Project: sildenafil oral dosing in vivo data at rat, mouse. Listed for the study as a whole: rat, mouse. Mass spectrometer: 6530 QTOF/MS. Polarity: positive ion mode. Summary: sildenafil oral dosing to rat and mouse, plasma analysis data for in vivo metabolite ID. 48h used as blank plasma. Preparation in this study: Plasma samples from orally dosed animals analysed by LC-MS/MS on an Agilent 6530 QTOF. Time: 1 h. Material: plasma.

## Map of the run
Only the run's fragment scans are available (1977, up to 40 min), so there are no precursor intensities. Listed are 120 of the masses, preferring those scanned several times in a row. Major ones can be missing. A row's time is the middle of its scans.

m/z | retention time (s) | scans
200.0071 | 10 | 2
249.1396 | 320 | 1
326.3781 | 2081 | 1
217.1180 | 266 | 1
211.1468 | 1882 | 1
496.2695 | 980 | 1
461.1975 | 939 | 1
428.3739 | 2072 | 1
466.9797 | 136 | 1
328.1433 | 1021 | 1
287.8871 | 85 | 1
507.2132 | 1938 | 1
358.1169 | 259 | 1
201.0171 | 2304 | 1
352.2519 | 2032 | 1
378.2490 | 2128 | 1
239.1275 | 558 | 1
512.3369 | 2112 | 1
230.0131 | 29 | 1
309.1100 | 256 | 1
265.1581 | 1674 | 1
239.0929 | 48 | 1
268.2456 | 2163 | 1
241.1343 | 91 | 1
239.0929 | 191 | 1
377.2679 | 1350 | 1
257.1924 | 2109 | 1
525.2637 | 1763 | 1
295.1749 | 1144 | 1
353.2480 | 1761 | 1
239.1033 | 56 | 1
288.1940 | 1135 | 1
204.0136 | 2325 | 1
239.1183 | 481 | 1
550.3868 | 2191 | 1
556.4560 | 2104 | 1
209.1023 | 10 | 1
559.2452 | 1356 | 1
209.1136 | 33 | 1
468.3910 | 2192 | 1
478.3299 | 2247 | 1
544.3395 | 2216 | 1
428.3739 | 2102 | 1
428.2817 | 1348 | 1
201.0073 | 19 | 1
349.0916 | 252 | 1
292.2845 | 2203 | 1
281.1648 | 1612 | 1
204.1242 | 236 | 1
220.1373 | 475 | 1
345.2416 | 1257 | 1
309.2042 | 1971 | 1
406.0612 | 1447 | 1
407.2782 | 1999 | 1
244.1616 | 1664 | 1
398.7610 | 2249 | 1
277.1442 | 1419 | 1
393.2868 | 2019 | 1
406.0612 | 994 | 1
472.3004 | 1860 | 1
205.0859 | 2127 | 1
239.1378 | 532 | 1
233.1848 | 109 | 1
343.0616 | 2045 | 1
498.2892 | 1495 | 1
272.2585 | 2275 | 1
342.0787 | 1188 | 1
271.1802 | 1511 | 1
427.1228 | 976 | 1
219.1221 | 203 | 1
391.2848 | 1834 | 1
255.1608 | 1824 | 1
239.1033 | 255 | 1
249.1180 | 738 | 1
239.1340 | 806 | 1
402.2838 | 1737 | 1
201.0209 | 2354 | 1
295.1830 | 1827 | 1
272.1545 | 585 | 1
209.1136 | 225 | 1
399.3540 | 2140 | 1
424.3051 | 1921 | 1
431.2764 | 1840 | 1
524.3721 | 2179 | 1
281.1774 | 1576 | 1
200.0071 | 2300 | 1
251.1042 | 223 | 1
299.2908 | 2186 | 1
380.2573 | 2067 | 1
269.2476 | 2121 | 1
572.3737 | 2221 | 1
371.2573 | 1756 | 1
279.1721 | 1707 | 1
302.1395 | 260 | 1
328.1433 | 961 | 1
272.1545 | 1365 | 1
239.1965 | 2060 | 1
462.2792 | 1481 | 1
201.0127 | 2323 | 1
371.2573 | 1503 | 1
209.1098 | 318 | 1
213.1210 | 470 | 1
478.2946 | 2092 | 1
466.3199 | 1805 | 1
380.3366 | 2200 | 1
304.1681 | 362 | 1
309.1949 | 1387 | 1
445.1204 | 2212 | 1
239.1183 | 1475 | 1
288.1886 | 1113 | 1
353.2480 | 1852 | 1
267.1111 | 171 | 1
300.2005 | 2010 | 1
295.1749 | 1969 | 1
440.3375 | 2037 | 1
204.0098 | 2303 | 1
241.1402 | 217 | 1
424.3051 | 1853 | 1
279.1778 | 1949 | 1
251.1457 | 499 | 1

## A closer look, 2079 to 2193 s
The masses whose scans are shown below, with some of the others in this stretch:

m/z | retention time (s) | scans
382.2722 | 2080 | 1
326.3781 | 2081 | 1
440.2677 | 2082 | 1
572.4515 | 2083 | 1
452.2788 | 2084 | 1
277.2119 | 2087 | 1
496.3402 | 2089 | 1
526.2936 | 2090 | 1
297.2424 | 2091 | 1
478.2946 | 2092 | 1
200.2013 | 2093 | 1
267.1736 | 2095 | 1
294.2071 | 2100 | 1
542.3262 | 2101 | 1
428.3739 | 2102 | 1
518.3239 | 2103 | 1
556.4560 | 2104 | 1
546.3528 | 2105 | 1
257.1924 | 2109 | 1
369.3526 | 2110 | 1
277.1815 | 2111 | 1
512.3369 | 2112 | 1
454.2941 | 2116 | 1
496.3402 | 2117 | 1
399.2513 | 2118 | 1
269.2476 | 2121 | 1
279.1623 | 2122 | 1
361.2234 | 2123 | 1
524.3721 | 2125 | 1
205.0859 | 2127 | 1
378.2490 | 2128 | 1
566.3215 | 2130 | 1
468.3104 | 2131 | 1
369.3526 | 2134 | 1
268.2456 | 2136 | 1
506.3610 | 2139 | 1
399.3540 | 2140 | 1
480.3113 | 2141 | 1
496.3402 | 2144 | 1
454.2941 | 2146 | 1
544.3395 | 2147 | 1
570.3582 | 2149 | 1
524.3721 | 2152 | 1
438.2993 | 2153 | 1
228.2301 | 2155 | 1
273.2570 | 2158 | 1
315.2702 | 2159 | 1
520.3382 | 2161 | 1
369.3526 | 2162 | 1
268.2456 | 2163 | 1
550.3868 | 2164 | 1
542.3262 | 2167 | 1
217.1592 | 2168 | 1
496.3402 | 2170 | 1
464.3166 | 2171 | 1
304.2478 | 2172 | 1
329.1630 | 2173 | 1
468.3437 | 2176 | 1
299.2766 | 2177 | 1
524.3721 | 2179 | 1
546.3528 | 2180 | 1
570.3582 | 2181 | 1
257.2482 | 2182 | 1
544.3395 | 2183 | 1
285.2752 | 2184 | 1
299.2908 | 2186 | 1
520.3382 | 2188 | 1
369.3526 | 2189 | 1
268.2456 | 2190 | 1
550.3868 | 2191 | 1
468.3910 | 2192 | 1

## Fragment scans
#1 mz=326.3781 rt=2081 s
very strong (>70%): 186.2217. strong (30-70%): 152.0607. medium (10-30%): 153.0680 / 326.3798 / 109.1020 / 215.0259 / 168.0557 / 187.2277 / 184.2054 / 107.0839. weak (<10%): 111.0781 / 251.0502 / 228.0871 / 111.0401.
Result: Ion formula C22H48N+; adduct and structure open.

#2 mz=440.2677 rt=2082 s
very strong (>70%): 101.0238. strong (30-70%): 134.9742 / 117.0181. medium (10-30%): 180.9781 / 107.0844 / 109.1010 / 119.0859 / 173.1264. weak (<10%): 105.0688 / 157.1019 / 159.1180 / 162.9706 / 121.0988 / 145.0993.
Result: [M+NH4]+ of C20H38O7S; best candidate, uncertain: Docusate, CCCCC(CC)COC(=O)CC(C(=O)OCC(CC)CCCC)S(=O)(=O)O. (p = 0.60).
Annotated peaks: m/z 162.9706 C4H3O5S+ | m/z 159.1180 C12H15+ | m/z 157.1019 C12H13+ | m/z 134.9742 C3H3O4S+ | m/z 119.0859 C9H11+ | m/z 117.0181 C4H5O4+ | m/z 109.1010 C8H13+ | m/z 101.0238 C4H5O3+
Chance of each structure for C20H38O7S [M+NH4]+: Docusate, CCCCC(CC)COC(=O)CC(C(=O)OCC(CC)CCCC)S(=O)(=O)O, p=0.60 | none of these, p=0.40

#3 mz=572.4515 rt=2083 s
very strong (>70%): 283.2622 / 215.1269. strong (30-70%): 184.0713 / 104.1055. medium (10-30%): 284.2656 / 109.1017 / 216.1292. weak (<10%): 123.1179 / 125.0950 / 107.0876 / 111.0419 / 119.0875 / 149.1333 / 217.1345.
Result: By mass alone: 123.1179 C9H15+, 109.1017 C8H13+.

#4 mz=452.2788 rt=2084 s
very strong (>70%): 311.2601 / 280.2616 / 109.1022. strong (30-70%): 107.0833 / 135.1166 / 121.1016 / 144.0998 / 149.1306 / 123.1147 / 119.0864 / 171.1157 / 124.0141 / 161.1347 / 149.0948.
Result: Tentative composition C28H38NO4+. This scan alone may not settle the call.

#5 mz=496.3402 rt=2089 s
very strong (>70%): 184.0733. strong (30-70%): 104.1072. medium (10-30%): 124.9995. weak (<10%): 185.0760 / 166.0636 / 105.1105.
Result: Fragments are those of a lysophosphatidylcholine. Mass fits LPC 16:0, C24H50NO7P, as [M+H]+. The spectrum gives chain length, not branching or attachment site.
Annotated peaks: m/z 184.0733 C5H15NO4P+ | m/z 166.0636 C5H13NO3P+ | m/z 124.9995 C2H6O4P+ | m/z 104.1072 C5H14NO+

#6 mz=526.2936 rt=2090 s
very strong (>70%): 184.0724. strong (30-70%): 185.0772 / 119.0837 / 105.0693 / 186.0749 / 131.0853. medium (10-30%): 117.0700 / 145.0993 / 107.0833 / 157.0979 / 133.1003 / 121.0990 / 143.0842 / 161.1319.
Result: Ion formula C27H45NO7P+; adduct and structure open. This scan alone may not settle the call.

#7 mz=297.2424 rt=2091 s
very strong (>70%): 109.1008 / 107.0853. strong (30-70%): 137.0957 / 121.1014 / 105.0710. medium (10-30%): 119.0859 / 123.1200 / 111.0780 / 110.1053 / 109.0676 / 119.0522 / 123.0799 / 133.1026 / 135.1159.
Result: Ion C18H33O3+, likely [M+H]+ of C18H32O3; structure open. This scan alone may not settle the call. (p = 0.73).
Annotated peaks: m/z 137.0957 C9H13O+ | m/z 121.1014 C9H13+ | m/z 119.0859 C9H11+ | m/z 109.1008 C8H13+ | m/z 107.0853 C8H11+ | m/z 105.0710 C8H9+

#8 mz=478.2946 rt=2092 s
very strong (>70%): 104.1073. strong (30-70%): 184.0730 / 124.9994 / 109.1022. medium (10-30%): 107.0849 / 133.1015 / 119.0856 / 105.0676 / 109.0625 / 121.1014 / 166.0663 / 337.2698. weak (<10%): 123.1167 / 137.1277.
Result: Tentative composition C23H45NO7P+. (p = 0.73). Likely class: Glycerophospholipids. This scan alone may not settle the call.
Annotated peaks: m/z 184.0730 C5H15NO4P+ | m/z 166.0663 C12H8N+ | m/z 133.1015 C10H13+ | m/z 124.9994 C2H6O4P+ | m/z 123.1167 C9H15+ | m/z 121.1014 C9H13+ | m/z 119.0856 C9H11+ | m/z 109.1022 C8H13+ | m/z 107.0849 C8H11+ | m/z 104.1073 C5H14NO+

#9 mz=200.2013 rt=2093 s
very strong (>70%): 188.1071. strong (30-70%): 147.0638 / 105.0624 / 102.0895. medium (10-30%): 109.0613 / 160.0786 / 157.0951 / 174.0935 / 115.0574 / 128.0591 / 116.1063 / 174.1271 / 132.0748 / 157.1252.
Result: Ion C12H26NO+, likely [M+H]+ of C12H25NO; structure open. Some main peaks are unassigned, so the spectrum may be mixed.

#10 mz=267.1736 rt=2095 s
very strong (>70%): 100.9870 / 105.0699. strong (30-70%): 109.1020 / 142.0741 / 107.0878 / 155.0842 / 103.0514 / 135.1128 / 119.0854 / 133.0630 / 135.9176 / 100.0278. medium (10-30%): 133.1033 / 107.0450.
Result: By mass alone: 135.1128 C5H15N2O2+, 119.0854 C9H11+, 109.1020 C8H13+, 105.0699 C8H9+.

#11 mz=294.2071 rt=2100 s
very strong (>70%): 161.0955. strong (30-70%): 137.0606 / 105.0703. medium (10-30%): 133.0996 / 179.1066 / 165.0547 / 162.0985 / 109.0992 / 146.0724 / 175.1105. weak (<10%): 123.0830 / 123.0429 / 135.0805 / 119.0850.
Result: Ion formula C17H28NO3+; adduct and structure open. (p = 0.96).
Annotated peaks: m/z 179.1066 C11H15O2+ | m/z 165.0547 C9H9O3+ | m/z 161.0955 C11H13O+ | m/z 146.0724 C10H10O+• | m/z 137.0606 C8H9O2+ | m/z 135.0805 C9H11O+ | m/z 119.0850 C9H11+ | m/z 105.0703 C8H9+

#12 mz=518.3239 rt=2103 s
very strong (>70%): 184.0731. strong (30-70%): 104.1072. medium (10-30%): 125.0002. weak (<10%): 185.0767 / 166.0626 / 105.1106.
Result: Fragments are those of a lysophosphatidylcholine. Mass fits LPC 18:3, C26H48NO7P, as [M+H]+.
Annotated peaks: m/z 184.0731 C5H15NO4P+ | m/z 166.0626 C5H13NO3P+ | m/z 125.0002 C2H6O4P+ | m/z 104.1072 C5H14NO+

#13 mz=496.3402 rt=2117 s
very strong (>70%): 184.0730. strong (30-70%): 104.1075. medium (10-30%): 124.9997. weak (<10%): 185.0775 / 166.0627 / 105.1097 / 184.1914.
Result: [M+H]+ of LPC 16:0, C24H50NO7P (rule-based lipid annotation).
Annotated peaks: m/z 184.0730 C5H15NO4P+ | m/z 166.0627 C5H13NO3P+ | m/z 124.9997 C2H6O4P+ | m/z 104.1075 C5H14NO+

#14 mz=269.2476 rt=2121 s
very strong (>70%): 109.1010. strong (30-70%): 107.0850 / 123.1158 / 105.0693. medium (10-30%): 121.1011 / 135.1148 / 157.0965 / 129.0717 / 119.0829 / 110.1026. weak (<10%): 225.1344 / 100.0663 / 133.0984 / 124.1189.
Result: Ion formula C17H33O2+; adduct and structure open. (p = 0.97).
Annotated peaks: m/z 121.1011 C9H13+ | m/z 109.1010 C8H13+ | m/z 107.0850 C8H11+ | m/z 105.0693 C8H9+

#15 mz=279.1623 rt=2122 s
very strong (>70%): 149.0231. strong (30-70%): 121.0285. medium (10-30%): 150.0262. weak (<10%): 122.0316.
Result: Formula candidates: C13H27O4S+ 0.61. If right, neutral C13H26O4S, [M+H]+.

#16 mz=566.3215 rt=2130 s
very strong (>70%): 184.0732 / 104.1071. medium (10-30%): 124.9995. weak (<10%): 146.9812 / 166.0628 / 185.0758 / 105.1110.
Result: Ion formula C28H50NNaO7P+; adduct and structure open. (p = 1.00). Likely class: Glycerophospholipids.
Annotated peaks: m/z 146.9812 C2H5NaO4P+ | m/z 104.1071 C5H14NO+

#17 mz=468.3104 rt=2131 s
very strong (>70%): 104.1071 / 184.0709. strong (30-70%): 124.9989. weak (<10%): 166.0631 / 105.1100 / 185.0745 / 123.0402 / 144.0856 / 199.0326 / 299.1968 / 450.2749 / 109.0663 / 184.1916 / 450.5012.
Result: Ion formula C22H47NO7P+; adduct and structure open. This scan alone may not settle the call.

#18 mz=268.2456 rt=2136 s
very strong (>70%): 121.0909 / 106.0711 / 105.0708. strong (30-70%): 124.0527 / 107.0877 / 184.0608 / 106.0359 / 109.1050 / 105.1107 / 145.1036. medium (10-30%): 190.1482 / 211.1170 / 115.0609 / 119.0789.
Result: Not annotated.

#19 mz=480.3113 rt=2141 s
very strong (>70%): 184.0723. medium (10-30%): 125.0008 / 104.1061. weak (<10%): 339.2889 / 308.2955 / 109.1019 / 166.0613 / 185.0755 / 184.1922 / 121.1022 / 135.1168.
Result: Ion formula C23H47NO7P+; adduct and structure open. This scan alone may not settle the call.

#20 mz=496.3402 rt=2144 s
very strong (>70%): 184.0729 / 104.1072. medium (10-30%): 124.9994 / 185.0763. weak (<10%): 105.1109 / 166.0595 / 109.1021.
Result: Fragments are those of a lysophosphatidylcholine. Mass fits LPC 16:0, C24H50NO7P, as [M+H]+.
Annotated peaks: m/z 184.0729 C5H15NO4P+ | m/z 124.9994 C2H6O4P+ | m/z 104.1072 C5H14NO+

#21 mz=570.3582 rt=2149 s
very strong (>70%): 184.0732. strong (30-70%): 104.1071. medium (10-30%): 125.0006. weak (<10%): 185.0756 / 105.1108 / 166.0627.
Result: Level 3: LPC 22:5 | C30H52NO7P | [M+H]+.
Annotated peaks: m/z 184.0732 C5H15NO4P+ | m/z 166.0627 C5H13NO3P+ | m/z 125.0006 C2H6O4P+ | m/z 104.1071 C5H14NO+

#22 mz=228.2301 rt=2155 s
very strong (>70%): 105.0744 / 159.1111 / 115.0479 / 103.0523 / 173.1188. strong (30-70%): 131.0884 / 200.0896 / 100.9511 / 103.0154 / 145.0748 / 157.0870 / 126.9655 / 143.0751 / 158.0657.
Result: Unassigned.

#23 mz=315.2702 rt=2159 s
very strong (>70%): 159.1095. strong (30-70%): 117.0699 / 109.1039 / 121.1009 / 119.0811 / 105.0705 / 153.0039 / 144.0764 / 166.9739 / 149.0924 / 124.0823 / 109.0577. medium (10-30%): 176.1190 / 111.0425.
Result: By mass alone: 117.0699 C9H9+, 105.0705 C8H9+.

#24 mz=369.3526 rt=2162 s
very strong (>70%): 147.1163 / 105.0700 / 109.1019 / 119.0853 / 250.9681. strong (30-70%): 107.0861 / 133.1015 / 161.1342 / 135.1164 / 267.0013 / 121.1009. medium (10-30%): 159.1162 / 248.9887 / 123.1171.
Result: Ion formula C27H45+; adduct and structure open. (p = 1.00). Likely class: Steroids and steroid derivatives.
Annotated peaks: m/z 159.1162 C12H15+ | m/z 147.1163 C11H15+ | m/z 135.1164 C10H15+ | m/z 133.1015 C10H13+ | m/z 123.1171 C9H15+ | m/z 121.1009 C9H13+ | m/z 119.0853 C9H11+ | m/z 109.1019 C8H13+ | m/z 107.0861 C8H11+ | m/z 105.0700 C8H9+

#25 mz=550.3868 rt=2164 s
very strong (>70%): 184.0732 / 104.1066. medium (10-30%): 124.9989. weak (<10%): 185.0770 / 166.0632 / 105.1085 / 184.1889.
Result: Lipid: LPC 20:1 (C28H56NO7P, [M+H]+).
Annotated peaks: m/z 184.0732 C5H15NO4P+ | m/z 166.0632 C5H13NO3P+ | m/z 104.1066 C5H14NO+

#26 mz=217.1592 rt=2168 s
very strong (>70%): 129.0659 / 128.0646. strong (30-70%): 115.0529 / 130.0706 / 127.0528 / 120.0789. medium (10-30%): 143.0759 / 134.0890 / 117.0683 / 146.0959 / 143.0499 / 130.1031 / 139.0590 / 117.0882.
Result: Unknown.

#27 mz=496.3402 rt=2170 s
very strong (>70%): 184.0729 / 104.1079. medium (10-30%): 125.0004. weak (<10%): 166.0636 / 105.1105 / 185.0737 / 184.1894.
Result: lysophosphatidylcholine; LPC 16:0; C24H50NO7P; [M+H]+.
Annotated peaks: m/z 184.0729 C5H15NO4P+ | m/z 166.0636 C5H13NO3P+ | m/z 125.0004 C2H6O4P+ | m/z 104.1079 C5H14NO+

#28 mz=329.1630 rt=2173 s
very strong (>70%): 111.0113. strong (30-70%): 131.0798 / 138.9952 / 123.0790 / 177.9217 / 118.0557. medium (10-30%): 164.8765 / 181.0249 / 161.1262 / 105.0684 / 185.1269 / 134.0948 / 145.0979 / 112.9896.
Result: No annotation.

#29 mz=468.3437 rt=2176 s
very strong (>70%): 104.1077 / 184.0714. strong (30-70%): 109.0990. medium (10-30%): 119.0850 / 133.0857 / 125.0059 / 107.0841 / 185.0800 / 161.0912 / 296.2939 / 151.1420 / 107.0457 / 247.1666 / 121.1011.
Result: By mass alone: 121.1011 C9H13+, 119.0850 C9H11+, 104.1077 C5H14NO+.

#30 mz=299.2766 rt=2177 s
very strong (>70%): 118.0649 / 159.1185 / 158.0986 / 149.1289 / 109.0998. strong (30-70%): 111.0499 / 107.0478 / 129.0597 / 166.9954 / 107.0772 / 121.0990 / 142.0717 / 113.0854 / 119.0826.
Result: Not annotated.

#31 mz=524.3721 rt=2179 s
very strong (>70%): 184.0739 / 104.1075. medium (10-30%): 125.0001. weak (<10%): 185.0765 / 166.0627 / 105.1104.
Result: Level 3: LPC 18:0 | C26H54NO7P | [M+H]+. The spectrum gives chain length, not branching or attachment site.
Annotated peaks: m/z 184.0739 C5H15NO4P+ | m/z 166.0627 C5H13NO3P+ | m/z 125.0001 C2H6O4P+ | m/z 104.1075 C5H14NO+

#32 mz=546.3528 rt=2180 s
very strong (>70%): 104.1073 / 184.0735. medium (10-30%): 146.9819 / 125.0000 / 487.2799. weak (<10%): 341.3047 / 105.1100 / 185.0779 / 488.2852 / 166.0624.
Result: Appears at about the same time as scan 31, and the two masses fit one molecule, C26H54NO7P, as [M+H]+ there and [M+Na]+ here. That would make the ion C26H54NNaO7P+.
Annotated peaks: m/z 487.2799 C23H45NaO7P+ (C3H9N lost) | m/z 341.3047 C21H41O3+ | m/z 146.9819 C2H5NaO4P+ | m/z 104.1073 C5H14NO+

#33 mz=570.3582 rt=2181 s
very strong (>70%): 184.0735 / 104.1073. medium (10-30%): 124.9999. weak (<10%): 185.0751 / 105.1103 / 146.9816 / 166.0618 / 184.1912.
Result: Probably LPC 22:5, C30H52NO7P, as [M+H]+. (p = 0.88).
Annotated peaks: m/z 184.0735 C5H15NO4P+ | m/z 124.9999 C2H6O4P+ | m/z 104.1073 C5H14NO+

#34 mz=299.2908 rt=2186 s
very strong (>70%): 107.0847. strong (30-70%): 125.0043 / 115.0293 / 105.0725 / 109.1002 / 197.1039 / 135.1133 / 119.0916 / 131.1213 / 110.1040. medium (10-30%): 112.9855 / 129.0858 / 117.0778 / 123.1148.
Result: Unassigned.

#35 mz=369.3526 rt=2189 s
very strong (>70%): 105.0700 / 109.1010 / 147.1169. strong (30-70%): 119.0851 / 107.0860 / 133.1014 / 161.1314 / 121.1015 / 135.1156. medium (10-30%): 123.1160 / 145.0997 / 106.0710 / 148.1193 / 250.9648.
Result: Ion formula C27H45+; adduct and structure open. (p = 1.00). Likely class: Steroids and steroid derivatives.
Annotated peaks: m/z 147.1169 C11H15+ | m/z 133.1014 C10H13+ | m/z 121.1015 C9H13+ | m/z 119.0851 C9H11+ | m/z 109.1010 C8H13+ | m/z 107.0860 C8H11+ | m/z 105.0700 C8H9+

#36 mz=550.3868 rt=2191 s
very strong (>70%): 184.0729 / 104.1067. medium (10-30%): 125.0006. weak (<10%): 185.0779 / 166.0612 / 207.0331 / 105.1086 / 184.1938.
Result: lysophosphatidylcholine; LPC 20:1; C28H56NO7P; [M+H]+. Double-bond position and branching are not determined.
Annotated peaks: m/z 184.0729 C5H15NO4P+ | m/z 125.0006 C2H6O4P+ | m/z 104.1067 C5H14NO+

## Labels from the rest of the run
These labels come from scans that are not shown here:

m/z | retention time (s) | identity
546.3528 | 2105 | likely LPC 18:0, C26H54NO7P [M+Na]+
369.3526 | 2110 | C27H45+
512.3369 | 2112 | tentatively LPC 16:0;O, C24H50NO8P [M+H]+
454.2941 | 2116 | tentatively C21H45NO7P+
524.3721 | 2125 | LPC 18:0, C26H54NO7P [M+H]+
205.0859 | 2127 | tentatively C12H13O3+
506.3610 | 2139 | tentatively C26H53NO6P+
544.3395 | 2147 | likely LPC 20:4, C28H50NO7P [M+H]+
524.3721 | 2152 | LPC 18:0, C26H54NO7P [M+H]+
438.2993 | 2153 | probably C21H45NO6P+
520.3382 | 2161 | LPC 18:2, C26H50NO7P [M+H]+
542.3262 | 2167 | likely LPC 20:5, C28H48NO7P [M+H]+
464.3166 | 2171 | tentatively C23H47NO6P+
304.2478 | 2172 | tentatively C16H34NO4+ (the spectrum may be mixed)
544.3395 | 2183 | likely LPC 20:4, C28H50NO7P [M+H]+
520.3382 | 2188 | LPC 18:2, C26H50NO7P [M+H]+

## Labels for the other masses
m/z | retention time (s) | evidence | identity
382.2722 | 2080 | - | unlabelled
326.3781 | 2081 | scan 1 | probably C22H48N+
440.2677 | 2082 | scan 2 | tentatively Docusate, C20H38O7S [M+NH4]+, usually a lab contaminant
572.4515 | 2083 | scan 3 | unlabelled
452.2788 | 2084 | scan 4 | tentatively C28H38NO4+
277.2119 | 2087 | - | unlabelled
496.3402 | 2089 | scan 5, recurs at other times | LPC 16:0, C24H50NO7P [M+H]+ (perhaps background, or a peak's tail)
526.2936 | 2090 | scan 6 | probably C27H45NO7P+
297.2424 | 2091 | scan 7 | probably C18H32O3 [M+H]+
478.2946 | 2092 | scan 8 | tentatively C23H45NO7P+
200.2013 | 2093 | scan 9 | probably C12H25NO [M+H]+ (the spectrum may be mixed)
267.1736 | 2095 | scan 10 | unlabelled
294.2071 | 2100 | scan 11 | C17H28NO3+
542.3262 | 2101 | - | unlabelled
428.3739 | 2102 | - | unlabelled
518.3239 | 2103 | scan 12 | LPC 18:3, C26H48NO7P [M+H]+
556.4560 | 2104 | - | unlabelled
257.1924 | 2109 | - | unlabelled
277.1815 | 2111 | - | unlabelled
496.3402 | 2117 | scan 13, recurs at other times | LPC 16:0, C24H50NO7P [M+H]+ (perhaps background, or a peak's tail)
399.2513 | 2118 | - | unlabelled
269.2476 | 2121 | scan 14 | C17H33O2+
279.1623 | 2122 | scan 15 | unlabelled
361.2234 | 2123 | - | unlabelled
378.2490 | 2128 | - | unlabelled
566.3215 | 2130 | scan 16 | C28H50NNaO7P+
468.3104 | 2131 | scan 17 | probably C22H47NO7P+
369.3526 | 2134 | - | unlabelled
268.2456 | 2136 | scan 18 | unlabelled
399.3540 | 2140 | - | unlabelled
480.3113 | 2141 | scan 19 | probably C23H47NO7P+
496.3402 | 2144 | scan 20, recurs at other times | LPC 16:0, C24H50NO7P [M+H]+ (perhaps background, or a peak's tail)
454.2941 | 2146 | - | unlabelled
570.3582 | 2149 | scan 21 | LPC 22:5, C30H52NO7P [M+H]+
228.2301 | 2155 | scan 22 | unlabelled
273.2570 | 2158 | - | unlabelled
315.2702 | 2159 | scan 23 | unlabelled
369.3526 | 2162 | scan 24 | C27H45+
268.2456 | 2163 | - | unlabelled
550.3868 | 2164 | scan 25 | LPC 20:1, C28H56NO7P [M+H]+
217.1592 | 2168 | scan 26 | unlabelled
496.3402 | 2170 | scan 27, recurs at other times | LPC 16:0, C24H50NO7P [M+H]+ (perhaps background, or a peak's tail)
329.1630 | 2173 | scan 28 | unlabelled
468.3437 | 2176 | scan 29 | unlabelled
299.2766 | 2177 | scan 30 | unlabelled
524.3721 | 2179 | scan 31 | LPC 18:0, C26H54NO7P [M+H]+
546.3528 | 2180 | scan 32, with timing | probably [M+Na]+ of the molecule that gives 524.3721 (LPC 18:0)
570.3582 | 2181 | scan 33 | likely LPC 22:5, C30H52NO7P [M+H]+
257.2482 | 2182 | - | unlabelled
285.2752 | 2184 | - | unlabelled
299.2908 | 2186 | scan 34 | unlabelled
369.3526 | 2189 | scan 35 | C27H45+
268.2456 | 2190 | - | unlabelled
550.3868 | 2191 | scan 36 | LPC 20:1, C28H56NO7P [M+H]+
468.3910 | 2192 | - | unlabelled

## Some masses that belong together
- At 2179 s, 2 masses probably come from one molecule, LPC 18:0 (C26H54NO7P): 524.3721 [M+H]+ and 546.3528 [M+Na]+.